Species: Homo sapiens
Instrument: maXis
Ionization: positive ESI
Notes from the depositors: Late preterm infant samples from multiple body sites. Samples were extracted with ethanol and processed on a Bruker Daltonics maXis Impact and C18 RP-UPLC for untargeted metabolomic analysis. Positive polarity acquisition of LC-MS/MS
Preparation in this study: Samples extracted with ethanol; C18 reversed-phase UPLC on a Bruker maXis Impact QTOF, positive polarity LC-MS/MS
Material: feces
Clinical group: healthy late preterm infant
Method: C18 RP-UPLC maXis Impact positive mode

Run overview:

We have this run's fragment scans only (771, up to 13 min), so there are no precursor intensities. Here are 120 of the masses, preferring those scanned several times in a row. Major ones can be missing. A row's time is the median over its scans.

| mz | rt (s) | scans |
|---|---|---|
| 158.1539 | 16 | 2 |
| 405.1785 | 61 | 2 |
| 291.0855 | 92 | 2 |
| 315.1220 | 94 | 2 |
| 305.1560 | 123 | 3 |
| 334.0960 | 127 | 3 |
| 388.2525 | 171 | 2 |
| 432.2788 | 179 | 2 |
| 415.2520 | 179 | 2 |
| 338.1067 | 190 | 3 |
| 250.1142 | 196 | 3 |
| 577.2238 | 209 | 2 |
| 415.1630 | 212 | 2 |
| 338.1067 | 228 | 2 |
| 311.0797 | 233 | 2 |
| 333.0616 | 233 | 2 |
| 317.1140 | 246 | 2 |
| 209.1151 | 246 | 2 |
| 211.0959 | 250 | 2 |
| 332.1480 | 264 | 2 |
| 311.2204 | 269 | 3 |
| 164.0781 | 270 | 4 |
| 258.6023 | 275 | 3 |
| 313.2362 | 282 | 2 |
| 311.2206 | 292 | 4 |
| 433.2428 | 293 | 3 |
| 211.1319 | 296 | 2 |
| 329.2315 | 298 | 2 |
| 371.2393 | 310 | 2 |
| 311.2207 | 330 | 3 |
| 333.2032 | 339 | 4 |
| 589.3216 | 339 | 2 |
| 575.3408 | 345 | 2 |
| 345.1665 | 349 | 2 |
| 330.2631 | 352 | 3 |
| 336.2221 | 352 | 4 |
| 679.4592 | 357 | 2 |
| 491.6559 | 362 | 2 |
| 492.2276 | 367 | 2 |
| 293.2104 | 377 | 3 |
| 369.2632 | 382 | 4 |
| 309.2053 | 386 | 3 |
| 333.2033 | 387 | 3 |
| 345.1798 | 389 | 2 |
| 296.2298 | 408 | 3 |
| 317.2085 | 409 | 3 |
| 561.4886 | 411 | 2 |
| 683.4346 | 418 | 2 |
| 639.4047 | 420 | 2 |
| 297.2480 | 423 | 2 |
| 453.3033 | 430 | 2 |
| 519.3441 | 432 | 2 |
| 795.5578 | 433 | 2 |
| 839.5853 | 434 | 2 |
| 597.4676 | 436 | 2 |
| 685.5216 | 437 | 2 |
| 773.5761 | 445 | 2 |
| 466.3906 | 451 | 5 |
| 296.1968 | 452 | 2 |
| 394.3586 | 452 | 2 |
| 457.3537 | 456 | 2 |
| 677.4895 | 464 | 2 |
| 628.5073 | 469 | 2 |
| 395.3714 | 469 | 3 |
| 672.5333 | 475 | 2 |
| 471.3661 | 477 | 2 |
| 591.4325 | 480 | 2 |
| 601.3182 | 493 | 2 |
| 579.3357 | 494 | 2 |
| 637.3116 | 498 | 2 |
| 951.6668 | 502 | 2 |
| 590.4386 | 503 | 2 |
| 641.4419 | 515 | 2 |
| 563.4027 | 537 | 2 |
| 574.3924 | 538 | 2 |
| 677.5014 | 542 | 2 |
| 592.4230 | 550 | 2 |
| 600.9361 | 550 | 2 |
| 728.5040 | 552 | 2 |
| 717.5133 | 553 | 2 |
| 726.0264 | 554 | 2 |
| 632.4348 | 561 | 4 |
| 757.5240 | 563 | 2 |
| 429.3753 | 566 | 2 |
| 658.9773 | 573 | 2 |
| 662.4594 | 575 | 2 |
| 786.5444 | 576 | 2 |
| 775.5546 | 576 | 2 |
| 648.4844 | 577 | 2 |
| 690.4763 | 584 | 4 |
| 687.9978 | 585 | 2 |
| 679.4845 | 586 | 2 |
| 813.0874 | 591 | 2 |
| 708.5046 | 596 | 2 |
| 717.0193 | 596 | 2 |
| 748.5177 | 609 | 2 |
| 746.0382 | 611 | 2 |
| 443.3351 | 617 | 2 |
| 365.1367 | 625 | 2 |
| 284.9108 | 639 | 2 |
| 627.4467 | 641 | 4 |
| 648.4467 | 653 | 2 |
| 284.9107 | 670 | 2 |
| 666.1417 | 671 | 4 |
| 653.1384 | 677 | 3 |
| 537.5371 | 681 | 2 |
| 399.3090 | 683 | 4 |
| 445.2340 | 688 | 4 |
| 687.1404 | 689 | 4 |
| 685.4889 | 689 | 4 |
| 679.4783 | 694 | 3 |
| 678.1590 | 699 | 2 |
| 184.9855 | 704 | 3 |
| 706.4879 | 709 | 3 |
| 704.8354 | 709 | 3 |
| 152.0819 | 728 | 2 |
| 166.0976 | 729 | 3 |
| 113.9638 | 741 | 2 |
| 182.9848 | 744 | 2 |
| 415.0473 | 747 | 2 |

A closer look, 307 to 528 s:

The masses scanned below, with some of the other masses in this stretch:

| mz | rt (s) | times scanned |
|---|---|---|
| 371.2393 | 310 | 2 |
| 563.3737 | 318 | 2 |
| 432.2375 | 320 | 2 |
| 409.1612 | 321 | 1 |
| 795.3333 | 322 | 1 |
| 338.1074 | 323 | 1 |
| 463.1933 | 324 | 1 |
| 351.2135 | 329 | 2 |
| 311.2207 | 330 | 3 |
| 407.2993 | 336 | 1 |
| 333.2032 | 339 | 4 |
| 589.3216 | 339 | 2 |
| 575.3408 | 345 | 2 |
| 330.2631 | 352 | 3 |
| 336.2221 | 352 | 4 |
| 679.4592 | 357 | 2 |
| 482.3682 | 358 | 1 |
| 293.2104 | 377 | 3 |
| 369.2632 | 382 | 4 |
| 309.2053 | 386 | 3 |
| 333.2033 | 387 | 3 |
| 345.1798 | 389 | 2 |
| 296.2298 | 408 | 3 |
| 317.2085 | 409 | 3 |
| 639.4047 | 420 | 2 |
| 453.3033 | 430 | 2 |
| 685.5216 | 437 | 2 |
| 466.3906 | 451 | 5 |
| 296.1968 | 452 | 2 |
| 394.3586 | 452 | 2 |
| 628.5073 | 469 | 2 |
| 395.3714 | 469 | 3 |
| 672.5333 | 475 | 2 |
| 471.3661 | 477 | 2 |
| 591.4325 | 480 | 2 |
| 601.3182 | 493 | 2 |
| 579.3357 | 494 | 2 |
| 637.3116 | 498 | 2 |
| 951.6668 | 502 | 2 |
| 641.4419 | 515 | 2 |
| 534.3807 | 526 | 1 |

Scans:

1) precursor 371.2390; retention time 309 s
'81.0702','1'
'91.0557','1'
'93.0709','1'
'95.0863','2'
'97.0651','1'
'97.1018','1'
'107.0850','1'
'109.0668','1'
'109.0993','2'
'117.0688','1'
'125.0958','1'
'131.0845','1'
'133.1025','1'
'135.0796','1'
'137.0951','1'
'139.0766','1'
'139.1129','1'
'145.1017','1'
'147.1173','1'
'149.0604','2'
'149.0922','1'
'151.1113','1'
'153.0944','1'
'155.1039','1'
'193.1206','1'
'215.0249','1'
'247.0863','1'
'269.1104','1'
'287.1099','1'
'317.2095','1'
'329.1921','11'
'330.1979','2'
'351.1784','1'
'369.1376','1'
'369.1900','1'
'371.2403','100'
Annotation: Best ion formula, uncertain: C18H36NaO6+. (p = 0.55).
Assigned peaks:
- m/z 81.0702 C6H9+
- m/z 93.0709 C7H9+
- m/z 95.0863 C7H11+
- m/z 97.0651 C6H9O+
- m/z 97.1018 C7H13+
- m/z 107.0850 C8H11+
- m/z 117.0688 C9H9+
- m/z 125.0958 C8H13O+
- m/z 131.0845 C10H11+
- m/z 135.0796 C9H11O+
- m/z 137.0951 C9H13O+
- m/z 145.1017 C11H13+
- m/z 147.1173 C11H15+
- m/z 149.0604 C9H9O2+
- m/z 151.1113 C10H15O+
- m/z 155.1039 C7H16NaO2+
- m/z 193.1206 C10H18NaO2+
- m/z 329.1921 C15H30NaO6+
- m/z 371.2403 C18H36NaO6+ (precursor)

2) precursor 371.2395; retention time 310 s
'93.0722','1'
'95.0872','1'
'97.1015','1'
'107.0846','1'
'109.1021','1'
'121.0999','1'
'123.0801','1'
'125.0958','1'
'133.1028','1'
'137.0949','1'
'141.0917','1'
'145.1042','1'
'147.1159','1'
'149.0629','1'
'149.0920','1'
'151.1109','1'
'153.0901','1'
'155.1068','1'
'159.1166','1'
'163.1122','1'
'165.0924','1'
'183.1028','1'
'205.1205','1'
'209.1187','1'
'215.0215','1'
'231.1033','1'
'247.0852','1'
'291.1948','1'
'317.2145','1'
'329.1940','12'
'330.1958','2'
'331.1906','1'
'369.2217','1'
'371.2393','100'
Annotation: Best ion formula, uncertain: C18H36NaO6+. (p = 0.55).
Assigned peaks:
- m/z 97.1015 C7H13+
- m/z 107.0846 C8H11+
- m/z 109.1021 C8H13+
- m/z 121.0999 C9H13+
- m/z 123.0801 C8H11O+
- m/z 125.0958 C8H13O+
- m/z 137.0949 C9H13O+
- m/z 141.0917 C8H13O2+
- m/z 147.1159 C11H15+
- m/z 151.1109 C10H15O+
- m/z 153.0901 C9H13O2+
- m/z 155.1068 C9H15O2+
- m/z 159.1166 C12H15+
- m/z 163.1122 C11H15O+
- m/z 329.1940 C15H30NaO6+
- m/z 371.2393 C18H36NaO6+ (precursor)

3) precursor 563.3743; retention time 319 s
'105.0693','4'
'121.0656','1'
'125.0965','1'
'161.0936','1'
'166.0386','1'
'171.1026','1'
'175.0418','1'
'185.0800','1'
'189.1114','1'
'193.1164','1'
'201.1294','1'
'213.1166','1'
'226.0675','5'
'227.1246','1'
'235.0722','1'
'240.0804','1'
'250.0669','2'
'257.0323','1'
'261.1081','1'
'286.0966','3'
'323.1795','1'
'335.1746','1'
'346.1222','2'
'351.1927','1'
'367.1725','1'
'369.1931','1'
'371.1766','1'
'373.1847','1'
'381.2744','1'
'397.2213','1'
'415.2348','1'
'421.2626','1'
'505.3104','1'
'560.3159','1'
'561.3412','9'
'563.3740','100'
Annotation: Low-mass fragments fit 125.0965 C8H13O+, 121.0656 C8H9O+, 105.0693 C8H9+.

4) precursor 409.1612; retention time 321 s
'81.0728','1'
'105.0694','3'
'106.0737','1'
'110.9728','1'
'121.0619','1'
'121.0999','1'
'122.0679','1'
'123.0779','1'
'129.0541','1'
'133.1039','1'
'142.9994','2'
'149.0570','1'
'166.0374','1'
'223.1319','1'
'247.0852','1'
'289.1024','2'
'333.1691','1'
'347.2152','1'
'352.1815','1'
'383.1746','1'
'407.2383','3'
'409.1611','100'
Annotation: Best ion formula, uncertain: C22H26NaO6+.

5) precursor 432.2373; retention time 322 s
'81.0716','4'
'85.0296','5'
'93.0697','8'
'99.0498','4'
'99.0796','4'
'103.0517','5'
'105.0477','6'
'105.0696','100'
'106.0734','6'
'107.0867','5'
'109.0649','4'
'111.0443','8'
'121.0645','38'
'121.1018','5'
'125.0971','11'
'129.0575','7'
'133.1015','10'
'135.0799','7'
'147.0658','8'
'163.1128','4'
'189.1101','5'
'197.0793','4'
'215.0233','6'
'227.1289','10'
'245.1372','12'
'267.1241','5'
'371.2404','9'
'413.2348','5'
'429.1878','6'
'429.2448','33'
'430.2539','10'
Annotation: C24H34NO6+; most likely C24H30O6 as [M+NH4]+. No structure assigned. This scan alone may not settle the call. (p = 0.92).
Assigned peaks:
- m/z 93.0697 C7H9+
- m/z 99.0796 C6H11O+
- m/z 105.0696 C8H9+
- m/z 109.0649 C7H9O+
- m/z 111.0443 C6H7O2+
- m/z 121.0645 C8H9O+
- m/z 121.1018 C9H13+
- m/z 125.0971 C8H13O+
- m/z 133.1015 C10H13+
- m/z 135.0799 C9H11O+
- m/z 147.0658 C6H11O4+
- m/z 197.0793 C10H13O4+
- m/z 227.1289 C12H19O4+
- m/z 245.1372 C12H21O5+
- m/z 267.1241 C14H19O5+

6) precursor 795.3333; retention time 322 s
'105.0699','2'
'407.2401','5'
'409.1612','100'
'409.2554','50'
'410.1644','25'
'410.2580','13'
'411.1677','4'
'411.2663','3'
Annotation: Best ion formula, uncertain: C44H52NaO12+. Another ion of the same compound would help confirm this. (p = 0.71)

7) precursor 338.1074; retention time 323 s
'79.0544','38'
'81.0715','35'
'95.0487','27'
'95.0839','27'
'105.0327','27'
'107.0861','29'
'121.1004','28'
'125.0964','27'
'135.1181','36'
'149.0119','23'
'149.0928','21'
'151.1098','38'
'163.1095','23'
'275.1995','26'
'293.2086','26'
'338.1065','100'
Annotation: Best ion formula, uncertain: C18H18NaO5+. What was isolated is the M+1 isotope of that ion.

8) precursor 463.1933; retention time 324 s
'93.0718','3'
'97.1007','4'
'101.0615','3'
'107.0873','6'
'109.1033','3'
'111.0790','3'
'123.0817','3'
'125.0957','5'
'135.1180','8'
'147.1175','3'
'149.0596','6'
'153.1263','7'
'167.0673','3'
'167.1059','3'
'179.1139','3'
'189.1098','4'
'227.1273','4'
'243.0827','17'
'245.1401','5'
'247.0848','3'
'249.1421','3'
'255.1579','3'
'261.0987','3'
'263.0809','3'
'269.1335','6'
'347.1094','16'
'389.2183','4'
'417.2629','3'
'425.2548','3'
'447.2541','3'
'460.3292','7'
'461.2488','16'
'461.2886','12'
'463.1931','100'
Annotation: Best ion formula, uncertain: C22H32NaO9+. This scan alone may not settle the call.

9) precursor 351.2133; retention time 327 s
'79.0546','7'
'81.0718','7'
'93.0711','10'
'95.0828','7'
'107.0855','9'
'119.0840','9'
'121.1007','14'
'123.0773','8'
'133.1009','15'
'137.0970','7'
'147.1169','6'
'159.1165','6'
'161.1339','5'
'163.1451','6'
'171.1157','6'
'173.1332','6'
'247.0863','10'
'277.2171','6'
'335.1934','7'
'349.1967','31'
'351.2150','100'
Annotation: The ion is C20H31O5+. This scan alone may not settle the call.

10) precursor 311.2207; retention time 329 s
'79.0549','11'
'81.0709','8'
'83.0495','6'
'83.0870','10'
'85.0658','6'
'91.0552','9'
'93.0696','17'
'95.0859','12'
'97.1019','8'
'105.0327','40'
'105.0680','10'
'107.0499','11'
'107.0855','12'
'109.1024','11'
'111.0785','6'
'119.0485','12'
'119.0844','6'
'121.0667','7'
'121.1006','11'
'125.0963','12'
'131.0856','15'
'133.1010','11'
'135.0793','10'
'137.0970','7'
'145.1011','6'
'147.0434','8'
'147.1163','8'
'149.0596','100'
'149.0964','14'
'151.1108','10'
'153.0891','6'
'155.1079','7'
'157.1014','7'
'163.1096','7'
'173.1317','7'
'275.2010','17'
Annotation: The ion is C18H31O4+. This scan alone may not settle the call. (p = 0.97).
Assigned peaks:
- m/z 79.0549 C6H7+
- m/z 81.0709 C6H9+
- m/z 83.0495 C5H7O+
- m/z 85.0658 C5H9O+
- m/z 91.0552 C7H7+
- m/z 93.0696 C7H9+
- m/z 95.0859 C7H11+
- m/z 97.1019 C7H13+
- m/z 105.0327 C7H5O+
- m/z 107.0499 C7H7O+
- m/z 107.0855 C8H11+
- m/z 119.0485 C8H7O+
- m/z 119.0844 C9H11+
- m/z 121.1006 C9H13+
- m/z 125.0963 C8H13O+
- m/z 131.0856 C10H11+
- m/z 133.1010 C10H13+
- m/z 135.0793 C9H11O+
- m/z 137.0970 C9H13O+
- m/z 145.1011 C11H13+
- m/z 147.0434 C9H7O2+
- m/z 147.1163 C11H15+
- m/z 149.0596 C9H9O2+
- m/z 149.0964 C10H13O+
- m/z 151.1108 C10H15O+
- m/z 157.1014 C12H13+
- m/z 275.2010 C18H27O2+

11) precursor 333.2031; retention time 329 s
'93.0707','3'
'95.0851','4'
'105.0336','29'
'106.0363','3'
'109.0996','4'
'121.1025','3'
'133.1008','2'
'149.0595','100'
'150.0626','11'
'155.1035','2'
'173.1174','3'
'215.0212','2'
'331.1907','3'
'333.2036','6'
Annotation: Best ion formula, uncertain: C20H29O4+. This scan alone may not settle the call. (p = 0.82).
Assigned peaks:
- m/z 105.0336 C7H5O+
- m/z 149.0595 C9H9O2+
- m/z 333.2036 C20H29O4+ (precursor)

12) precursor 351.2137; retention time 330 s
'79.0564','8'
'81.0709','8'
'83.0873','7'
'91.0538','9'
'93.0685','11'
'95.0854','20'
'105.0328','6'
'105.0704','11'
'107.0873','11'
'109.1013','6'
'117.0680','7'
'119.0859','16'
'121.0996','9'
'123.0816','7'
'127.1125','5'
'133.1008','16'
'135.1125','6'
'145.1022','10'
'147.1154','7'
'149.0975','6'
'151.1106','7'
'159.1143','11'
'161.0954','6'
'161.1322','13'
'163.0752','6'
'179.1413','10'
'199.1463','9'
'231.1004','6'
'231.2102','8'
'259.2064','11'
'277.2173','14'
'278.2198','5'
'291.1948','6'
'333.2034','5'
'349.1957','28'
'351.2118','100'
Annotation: Candidate ion formulas, none certain: C18H32NaO5+ 0.25. Neutral losses: H2O to 333.2034, C2H4O2 to 291.1948. Low-mass fragments fit 161.1322 C12H17+, 135.1125 C5H15N2O2+, 133.1008 C10H13+, 127.1125 C8H15O+, 119.0859 C9H11+, 109.1013 C8H13+, 105.0704 C8H9+, 95.0854 C7H11+, 91.0538 C7H7+, 81.0709 C6H9+.

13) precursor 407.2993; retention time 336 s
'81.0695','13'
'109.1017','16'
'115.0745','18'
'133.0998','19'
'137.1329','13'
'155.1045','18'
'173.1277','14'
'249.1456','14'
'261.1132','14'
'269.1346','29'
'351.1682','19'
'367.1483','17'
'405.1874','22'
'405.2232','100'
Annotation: Low-mass fragments fit 137.1329 C10H17+, 109.1017 C8H13+, 81.0695 C6H9+.

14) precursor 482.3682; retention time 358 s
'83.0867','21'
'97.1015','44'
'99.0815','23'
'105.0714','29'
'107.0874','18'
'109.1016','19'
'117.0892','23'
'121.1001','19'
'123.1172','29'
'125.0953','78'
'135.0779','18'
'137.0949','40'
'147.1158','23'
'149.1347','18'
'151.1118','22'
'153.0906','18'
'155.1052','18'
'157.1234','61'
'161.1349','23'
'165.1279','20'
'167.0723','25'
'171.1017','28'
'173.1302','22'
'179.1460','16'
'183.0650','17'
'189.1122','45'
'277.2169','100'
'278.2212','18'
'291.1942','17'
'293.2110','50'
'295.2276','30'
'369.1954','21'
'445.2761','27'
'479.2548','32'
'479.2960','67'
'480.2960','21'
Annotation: Low-mass fragments fit 165.1279 C11H17O+, 123.1172 C9H15+, 109.1016 C8H13+, 99.0815 C6H11O+, 97.1015 C7H13+.

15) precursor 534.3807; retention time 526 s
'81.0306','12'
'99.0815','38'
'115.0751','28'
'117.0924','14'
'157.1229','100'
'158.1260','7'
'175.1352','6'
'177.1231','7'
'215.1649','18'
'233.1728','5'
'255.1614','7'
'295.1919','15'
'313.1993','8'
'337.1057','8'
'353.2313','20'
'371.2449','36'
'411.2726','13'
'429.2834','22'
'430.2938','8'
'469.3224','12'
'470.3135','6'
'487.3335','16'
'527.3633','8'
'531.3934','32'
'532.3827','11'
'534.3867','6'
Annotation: Low-mass fragments fit 157.1229 C9H17O2+, 99.0815 C6H11O+.

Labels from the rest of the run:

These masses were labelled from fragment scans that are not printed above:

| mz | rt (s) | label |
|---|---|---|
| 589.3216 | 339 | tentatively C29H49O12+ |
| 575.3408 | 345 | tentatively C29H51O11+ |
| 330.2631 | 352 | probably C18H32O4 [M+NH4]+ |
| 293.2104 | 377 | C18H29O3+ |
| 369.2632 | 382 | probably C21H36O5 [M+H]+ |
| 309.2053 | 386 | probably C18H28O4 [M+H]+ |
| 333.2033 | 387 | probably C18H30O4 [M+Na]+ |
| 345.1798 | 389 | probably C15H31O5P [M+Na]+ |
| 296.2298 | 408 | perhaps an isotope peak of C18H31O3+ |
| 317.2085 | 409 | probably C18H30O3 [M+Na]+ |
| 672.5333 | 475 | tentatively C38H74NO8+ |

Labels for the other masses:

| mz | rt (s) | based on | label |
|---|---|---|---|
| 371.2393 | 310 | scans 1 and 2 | tentatively C18H36NaO6+ |
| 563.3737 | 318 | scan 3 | unassigned |
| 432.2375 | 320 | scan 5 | probably C24H30O6 [M+NH4]+ |
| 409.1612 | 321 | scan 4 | tentatively C22H26NaO6+ |
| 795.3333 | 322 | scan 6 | tentatively C44H52NaO12+ |
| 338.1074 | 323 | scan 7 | perhaps an isotope peak of C18H18NaO5+ |
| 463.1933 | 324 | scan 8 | tentatively C22H32NaO9+ |
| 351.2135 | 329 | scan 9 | probably C20H31O5+ |
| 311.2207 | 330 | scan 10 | probably C18H31O4+ |
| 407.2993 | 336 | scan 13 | unassigned |
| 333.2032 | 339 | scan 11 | tentatively C20H29O4+ |
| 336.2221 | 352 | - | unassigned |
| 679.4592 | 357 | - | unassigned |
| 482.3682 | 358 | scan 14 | unassigned |
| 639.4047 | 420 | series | probably an ethoxylated polymer, one of a series 44.026 Da apart in neutral mass |
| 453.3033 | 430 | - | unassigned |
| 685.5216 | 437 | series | probably an ethoxylated polymer, one of a series 44.026 Da apart in neutral mass |
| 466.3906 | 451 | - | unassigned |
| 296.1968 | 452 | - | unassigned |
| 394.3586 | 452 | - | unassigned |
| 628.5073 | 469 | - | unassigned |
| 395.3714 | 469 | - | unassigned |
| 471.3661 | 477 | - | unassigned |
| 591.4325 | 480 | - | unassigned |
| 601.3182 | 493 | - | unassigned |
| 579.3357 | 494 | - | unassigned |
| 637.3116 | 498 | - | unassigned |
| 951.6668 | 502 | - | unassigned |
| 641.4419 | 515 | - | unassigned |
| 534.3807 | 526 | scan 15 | unassigned |